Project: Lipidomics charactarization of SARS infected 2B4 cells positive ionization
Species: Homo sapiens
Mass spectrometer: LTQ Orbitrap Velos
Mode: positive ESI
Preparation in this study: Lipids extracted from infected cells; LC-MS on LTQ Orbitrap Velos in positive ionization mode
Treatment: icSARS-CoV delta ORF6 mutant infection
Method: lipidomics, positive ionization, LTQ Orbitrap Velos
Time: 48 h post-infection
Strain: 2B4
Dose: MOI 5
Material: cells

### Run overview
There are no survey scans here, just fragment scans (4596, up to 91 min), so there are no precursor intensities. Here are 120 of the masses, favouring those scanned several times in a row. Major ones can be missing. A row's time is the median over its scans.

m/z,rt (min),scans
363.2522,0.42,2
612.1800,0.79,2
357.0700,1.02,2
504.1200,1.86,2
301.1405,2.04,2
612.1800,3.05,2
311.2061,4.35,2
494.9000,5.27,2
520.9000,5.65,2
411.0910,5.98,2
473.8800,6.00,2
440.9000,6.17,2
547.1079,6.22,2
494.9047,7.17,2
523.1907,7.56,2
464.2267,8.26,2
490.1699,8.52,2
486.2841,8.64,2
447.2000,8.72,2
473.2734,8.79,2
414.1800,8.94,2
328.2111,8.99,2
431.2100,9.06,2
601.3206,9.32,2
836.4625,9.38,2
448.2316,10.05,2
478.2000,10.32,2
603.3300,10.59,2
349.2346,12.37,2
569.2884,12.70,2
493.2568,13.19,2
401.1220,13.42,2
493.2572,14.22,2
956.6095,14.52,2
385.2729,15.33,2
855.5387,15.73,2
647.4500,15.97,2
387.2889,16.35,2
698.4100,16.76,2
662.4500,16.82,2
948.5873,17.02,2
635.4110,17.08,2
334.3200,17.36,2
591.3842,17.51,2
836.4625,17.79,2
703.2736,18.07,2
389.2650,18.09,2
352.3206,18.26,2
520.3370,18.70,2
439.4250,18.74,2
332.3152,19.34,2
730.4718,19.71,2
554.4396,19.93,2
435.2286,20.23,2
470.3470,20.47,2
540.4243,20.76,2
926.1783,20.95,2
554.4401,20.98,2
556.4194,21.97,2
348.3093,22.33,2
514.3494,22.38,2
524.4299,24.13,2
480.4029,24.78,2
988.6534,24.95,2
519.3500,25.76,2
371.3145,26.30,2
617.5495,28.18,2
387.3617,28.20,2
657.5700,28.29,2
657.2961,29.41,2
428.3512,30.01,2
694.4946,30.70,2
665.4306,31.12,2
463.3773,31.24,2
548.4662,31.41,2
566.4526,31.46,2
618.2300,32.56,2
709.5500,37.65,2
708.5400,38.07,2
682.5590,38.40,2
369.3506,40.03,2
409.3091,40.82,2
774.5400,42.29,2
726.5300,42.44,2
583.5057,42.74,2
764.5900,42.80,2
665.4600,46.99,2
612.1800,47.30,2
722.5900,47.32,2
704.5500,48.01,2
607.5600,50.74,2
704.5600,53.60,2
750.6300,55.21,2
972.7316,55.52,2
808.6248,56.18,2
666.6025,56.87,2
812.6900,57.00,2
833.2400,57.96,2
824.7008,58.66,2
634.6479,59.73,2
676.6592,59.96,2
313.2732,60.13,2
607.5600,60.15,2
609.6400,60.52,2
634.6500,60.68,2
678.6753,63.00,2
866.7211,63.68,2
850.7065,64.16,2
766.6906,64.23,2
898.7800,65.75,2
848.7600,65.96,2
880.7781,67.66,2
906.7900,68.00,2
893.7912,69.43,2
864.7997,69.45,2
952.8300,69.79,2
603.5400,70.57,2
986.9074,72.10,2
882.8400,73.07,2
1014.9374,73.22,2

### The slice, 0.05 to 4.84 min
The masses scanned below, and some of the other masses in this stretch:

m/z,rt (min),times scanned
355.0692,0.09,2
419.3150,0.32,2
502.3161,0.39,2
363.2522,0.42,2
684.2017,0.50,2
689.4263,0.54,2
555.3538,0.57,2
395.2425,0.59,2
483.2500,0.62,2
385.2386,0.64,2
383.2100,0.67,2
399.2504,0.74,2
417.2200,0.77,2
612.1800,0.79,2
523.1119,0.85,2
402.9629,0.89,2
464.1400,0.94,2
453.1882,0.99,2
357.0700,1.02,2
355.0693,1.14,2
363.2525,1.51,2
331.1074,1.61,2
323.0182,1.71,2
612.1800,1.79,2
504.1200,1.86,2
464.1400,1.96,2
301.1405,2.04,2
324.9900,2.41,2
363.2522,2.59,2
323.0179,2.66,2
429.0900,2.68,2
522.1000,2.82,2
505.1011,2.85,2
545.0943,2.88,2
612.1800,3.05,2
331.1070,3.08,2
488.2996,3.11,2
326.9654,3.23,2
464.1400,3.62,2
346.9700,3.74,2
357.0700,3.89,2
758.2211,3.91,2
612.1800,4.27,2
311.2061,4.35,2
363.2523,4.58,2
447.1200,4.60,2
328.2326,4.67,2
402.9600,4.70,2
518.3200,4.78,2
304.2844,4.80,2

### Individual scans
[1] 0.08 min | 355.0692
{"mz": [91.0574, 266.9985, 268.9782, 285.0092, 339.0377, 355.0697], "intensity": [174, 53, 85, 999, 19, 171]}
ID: Likely siloxane background ion. Estimated probability 0.95.

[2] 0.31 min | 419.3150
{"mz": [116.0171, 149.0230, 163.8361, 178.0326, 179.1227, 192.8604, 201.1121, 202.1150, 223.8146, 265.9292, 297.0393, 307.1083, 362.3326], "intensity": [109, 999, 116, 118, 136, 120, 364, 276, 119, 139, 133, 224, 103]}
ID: Ion formula probably C26H43O4+.

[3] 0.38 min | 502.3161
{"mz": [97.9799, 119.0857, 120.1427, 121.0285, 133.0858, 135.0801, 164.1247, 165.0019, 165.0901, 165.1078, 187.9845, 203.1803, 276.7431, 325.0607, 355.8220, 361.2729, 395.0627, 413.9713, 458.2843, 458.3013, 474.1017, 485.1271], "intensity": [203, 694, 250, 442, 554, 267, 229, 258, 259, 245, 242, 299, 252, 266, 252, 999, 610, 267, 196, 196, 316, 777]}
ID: Ion formula probably C29H44NO6+. This scan alone may not settle the call.

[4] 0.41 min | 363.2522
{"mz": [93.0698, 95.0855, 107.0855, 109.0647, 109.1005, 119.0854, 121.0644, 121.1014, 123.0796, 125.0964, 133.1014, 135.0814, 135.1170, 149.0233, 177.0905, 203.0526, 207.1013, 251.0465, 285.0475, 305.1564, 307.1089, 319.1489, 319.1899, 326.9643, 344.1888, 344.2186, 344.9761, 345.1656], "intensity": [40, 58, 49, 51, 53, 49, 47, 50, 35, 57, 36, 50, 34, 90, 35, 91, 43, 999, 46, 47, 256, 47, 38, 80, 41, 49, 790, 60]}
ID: Ion formula probably C22H35O4+. This scan alone may not settle the call. Much of the strong signal is not assigned to this ion.

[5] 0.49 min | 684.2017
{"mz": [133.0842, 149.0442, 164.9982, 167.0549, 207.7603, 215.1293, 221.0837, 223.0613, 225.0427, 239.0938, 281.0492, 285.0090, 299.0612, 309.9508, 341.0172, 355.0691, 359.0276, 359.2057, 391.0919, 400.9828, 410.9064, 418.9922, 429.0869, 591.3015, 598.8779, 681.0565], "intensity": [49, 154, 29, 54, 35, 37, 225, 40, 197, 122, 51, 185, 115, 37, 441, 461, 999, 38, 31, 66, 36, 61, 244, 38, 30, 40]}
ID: Likely siloxane background ion. Estimated probability 0.95.

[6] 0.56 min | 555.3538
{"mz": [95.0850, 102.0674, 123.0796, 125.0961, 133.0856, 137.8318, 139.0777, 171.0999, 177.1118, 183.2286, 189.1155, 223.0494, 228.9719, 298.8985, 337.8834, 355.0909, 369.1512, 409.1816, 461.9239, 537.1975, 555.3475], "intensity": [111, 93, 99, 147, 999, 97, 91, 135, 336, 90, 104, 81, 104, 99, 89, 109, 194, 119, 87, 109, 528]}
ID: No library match. Formula: undetermined. Fragments with one fitting formula: 125.0961 C8H13O+, 95.0850 C7H11+.

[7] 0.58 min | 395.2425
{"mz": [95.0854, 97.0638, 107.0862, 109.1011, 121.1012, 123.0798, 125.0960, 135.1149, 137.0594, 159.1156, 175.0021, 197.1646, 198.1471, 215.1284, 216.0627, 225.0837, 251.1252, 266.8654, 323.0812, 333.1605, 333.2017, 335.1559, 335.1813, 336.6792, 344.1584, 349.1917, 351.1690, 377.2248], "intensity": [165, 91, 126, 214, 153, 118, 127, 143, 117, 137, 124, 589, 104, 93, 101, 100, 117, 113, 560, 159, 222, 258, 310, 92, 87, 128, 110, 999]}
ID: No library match. Formula: undetermined. Fragments with one fitting formula: 125.0960 C8H13O+, 121.1012 C9H13+, 109.1011 C8H13+, 107.0862 C8H11+, 95.0854 C7H11+.

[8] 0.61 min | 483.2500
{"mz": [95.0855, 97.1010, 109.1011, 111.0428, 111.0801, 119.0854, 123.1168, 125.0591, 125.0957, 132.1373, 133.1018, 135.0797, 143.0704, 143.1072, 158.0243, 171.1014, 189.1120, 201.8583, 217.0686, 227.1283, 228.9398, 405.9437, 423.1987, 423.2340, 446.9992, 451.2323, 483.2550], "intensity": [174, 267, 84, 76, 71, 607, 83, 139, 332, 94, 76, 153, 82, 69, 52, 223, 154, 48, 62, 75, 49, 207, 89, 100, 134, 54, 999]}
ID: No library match. Formula: undetermined. Fragments with one fitting formula: 171.1014 C9H15O3+, 143.1072 C8H15O2+, 143.0704 C7H11O3+, 133.1018 C10H13+, 132.1373 C7H18NO+, 123.1168 C9H15+, 119.0854 C9H11+, 109.1011 C8H13+, 97.1010 C7H13+, 95.0855 C7H11+.

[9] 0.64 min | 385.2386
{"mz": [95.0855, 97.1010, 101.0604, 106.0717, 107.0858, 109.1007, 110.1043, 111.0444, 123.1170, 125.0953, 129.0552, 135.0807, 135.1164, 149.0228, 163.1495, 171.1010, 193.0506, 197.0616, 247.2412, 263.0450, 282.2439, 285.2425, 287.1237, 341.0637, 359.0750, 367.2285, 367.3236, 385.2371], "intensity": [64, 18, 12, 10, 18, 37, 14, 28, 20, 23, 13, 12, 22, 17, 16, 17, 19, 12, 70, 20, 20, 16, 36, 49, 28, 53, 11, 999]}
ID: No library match. Formula candidates: C21H37O4S+ 0.12. Precursor loses H2O to 367.2285. Fragments with one fitting formula: 135.1164 C10H15+, 135.0807 C9H11O+, 129.0552 C6H9O3+, 123.1170 C9H15+, 111.0444 C6H7O2+, 109.1007 C8H13+, 107.0858 C8H11+, 101.0604 C5H9O2+, 97.1010 C7H13+, 95.0855 C7H11+.

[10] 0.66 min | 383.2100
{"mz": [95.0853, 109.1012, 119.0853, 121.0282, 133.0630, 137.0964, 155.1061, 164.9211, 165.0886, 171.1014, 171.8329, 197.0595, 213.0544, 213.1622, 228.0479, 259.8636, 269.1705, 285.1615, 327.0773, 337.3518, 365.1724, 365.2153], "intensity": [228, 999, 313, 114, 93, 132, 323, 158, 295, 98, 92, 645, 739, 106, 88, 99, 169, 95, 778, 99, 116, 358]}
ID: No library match. Formula: undetermined. Fragments with one fitting formula: 171.1014 C9H15O3+, 137.0964 C9H13O+, 119.0853 C9H11+, 109.1012 C8H13+, 95.0853 C7H11+.

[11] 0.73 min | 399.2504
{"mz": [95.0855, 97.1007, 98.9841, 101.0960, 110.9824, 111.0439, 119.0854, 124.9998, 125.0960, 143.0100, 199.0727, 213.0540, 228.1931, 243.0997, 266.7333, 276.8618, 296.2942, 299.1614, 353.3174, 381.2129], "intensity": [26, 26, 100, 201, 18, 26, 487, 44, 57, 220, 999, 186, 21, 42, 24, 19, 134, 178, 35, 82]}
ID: Tentatively Tri(butoxyethyl)phosphate, CCCCOCCOP(=O)(OCCOCCCC)OCCOCCCC (C18H39O7P, [M+H]+). Estimated probability 0.62. Likely class: Organic phosphoric acids and derivatives.
Chance of each structure for C18H39O7P [M+H]+:
Tri(butoxyethyl)phosphate, CCCCOCCOP(=O)(OCCOCCCC)OCCOCCCC: 62%
tris[1-(2-methylpropoxy)ethyl] phosphate, CC(C)COC(C)OP(=O)(OC(C)OCC(C)C)OC(C)OCC(C)C: 5%
tris[2-(2-methylpropoxy)ethyl] phosphate, CC(C)COCCOP(=O)(OCCOCC(C)C)OCCOCC(C)C: 3%
other: 30%
Assigned peaks:
m/z 98.9841 H4O4P+
m/z 101.0960 C6H13O+
m/z 119.0854 C9H11+
m/z 124.9998 C2H6O4P+
m/z 125.0960 C8H13O+
m/z 143.0100 C2H8O5P+
m/z 199.0727 C6H16O5P+
m/z 243.0997 C8H20O6P+
m/z 299.1614 C12H28O6P+

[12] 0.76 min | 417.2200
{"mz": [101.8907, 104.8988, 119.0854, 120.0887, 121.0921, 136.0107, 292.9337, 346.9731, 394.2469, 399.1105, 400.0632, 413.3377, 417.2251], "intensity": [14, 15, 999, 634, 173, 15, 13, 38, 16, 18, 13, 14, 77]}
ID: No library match. Formula candidates: C23H33N2O3S+ 0.13. Fragments with one fitting formula: 119.0854 C9H11+.

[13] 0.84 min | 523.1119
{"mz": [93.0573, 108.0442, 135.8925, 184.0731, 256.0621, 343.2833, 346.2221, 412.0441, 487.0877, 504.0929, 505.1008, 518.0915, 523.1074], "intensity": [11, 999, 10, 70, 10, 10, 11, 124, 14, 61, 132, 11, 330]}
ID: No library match. Formula candidates: C29H19N2O8+ 0.37. Precursor loses H2O to 505.1008. Fragments with one fitting formula: 108.0442 C6H6NO+.

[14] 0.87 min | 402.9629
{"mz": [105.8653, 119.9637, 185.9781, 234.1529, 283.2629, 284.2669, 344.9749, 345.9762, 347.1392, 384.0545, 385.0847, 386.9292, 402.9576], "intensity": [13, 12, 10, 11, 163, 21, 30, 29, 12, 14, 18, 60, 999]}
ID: Likely inorganic or metal-containing ion. This scan alone may not settle the call. Estimated probability 0.78.

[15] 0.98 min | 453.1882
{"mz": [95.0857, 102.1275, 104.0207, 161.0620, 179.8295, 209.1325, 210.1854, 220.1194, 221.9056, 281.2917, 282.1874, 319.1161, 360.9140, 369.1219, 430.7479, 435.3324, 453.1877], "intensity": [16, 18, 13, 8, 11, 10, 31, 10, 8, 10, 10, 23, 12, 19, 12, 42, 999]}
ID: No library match. Formula: undetermined. Fragments with one fitting formula: 102.1275 C6H16N+, 95.0857 C7H11+.

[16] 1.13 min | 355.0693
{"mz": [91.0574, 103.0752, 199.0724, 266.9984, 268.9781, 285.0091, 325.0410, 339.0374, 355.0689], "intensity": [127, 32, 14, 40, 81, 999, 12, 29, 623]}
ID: Likely siloxane background ion. Estimated probability 0.95.

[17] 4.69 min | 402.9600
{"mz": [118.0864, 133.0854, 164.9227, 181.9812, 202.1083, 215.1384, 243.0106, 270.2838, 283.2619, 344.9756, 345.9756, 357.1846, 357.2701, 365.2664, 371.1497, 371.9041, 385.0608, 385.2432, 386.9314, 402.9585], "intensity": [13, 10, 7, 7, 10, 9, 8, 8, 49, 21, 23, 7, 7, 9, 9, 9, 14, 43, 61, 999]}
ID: Likely inorganic or metal-containing ion. This scan alone may not settle the call. Estimated probability 0.63.

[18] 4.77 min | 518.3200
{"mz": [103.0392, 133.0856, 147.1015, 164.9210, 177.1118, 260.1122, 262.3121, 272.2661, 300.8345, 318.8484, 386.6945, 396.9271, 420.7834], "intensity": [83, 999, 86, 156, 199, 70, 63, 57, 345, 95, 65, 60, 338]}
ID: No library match. Formula: undetermined. Fragments with one fitting formula: 147.1015 C7H15O3+, 103.0392 C4H7O3+.

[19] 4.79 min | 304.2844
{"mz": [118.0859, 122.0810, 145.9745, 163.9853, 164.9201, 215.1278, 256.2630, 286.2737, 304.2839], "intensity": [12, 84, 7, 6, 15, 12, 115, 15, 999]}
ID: Tentatively N,N-bis(2-hydroxyethyl)tridecan-1-amine oxide, CCCCCCCCCCCCC[N+]([O-])(CCO)CCO or a related isomer (C17H37NO3, [M+H]+). Estimated probability 0.52.
Chance of each structure for C17H37NO3 [M+H]+:
N,N-bis(2-hydroxyethyl)tridecan-1-amine oxide, CCCCCCCCCCCCC[N+]([O-])(CCO)CCO: 39%
other: 61%
Assigned peaks:
m/z 118.0859 C5H12NO2+
m/z 122.0810 C4H12NO3+
m/z 256.2630 C16H34NO+ (CH4O2 lost)
m/z 286.2737 C17H36NO2+ (H2O lost)
m/z 304.2839 precursor

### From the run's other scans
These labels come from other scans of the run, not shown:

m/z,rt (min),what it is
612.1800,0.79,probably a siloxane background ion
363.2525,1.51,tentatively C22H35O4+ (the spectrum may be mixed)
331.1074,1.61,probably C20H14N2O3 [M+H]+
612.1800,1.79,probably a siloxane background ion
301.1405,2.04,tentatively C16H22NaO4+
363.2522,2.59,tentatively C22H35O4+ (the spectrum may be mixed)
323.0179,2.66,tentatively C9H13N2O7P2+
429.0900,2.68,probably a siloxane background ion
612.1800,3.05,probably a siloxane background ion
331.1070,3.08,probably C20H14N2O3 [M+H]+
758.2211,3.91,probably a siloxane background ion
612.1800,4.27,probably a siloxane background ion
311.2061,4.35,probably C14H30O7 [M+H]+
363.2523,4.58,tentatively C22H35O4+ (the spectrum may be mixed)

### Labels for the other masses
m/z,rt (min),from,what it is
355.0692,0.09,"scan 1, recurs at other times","probably a siloxane background ion (perhaps background, or a peak's tail)"
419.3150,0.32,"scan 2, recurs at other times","tentatively C26H43O4+ (perhaps background, or a peak's tail)"
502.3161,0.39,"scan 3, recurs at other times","tentatively C29H44NO6+ (perhaps background, or a peak's tail)"
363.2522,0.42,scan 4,tentatively C22H35O4+ (the spectrum may be mixed)
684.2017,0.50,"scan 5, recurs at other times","probably a siloxane background ion (perhaps background, or a peak's tail)"
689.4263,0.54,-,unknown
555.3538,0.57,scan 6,unknown
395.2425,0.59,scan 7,unknown
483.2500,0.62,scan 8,unknown
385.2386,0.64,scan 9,unknown
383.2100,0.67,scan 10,unknown
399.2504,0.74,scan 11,"tentatively Tri(butoxyethyl)phosphate, C18H39O7P [M+H]+, usually a lab contaminant"
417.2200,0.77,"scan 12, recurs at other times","unknown (perhaps background, or a peak's tail)"
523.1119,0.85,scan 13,unknown
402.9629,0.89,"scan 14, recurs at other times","probably an inorganic or metal-containing ion (perhaps background, or a peak's tail)"
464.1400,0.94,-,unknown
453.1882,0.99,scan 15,unknown
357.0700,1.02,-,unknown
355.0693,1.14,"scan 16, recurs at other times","probably a siloxane background ion (perhaps background, or a peak's tail)"
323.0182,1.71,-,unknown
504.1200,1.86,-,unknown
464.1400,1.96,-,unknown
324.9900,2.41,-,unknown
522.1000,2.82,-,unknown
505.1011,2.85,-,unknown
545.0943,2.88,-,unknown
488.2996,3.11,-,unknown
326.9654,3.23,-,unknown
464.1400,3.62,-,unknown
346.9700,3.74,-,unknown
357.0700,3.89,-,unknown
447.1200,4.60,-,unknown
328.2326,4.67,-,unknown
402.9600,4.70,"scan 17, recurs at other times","probably an inorganic or metal-containing ion (perhaps background, or a peak's tail)"
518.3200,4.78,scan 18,unknown
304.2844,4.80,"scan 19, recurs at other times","tentatively N,N-bis(2-hydroxyethyl)tridecan-1-amine oxide or an isomer, C17H37NO3 [M+H]+, usually a lab contaminant (perhaps background, or a peak's tail)"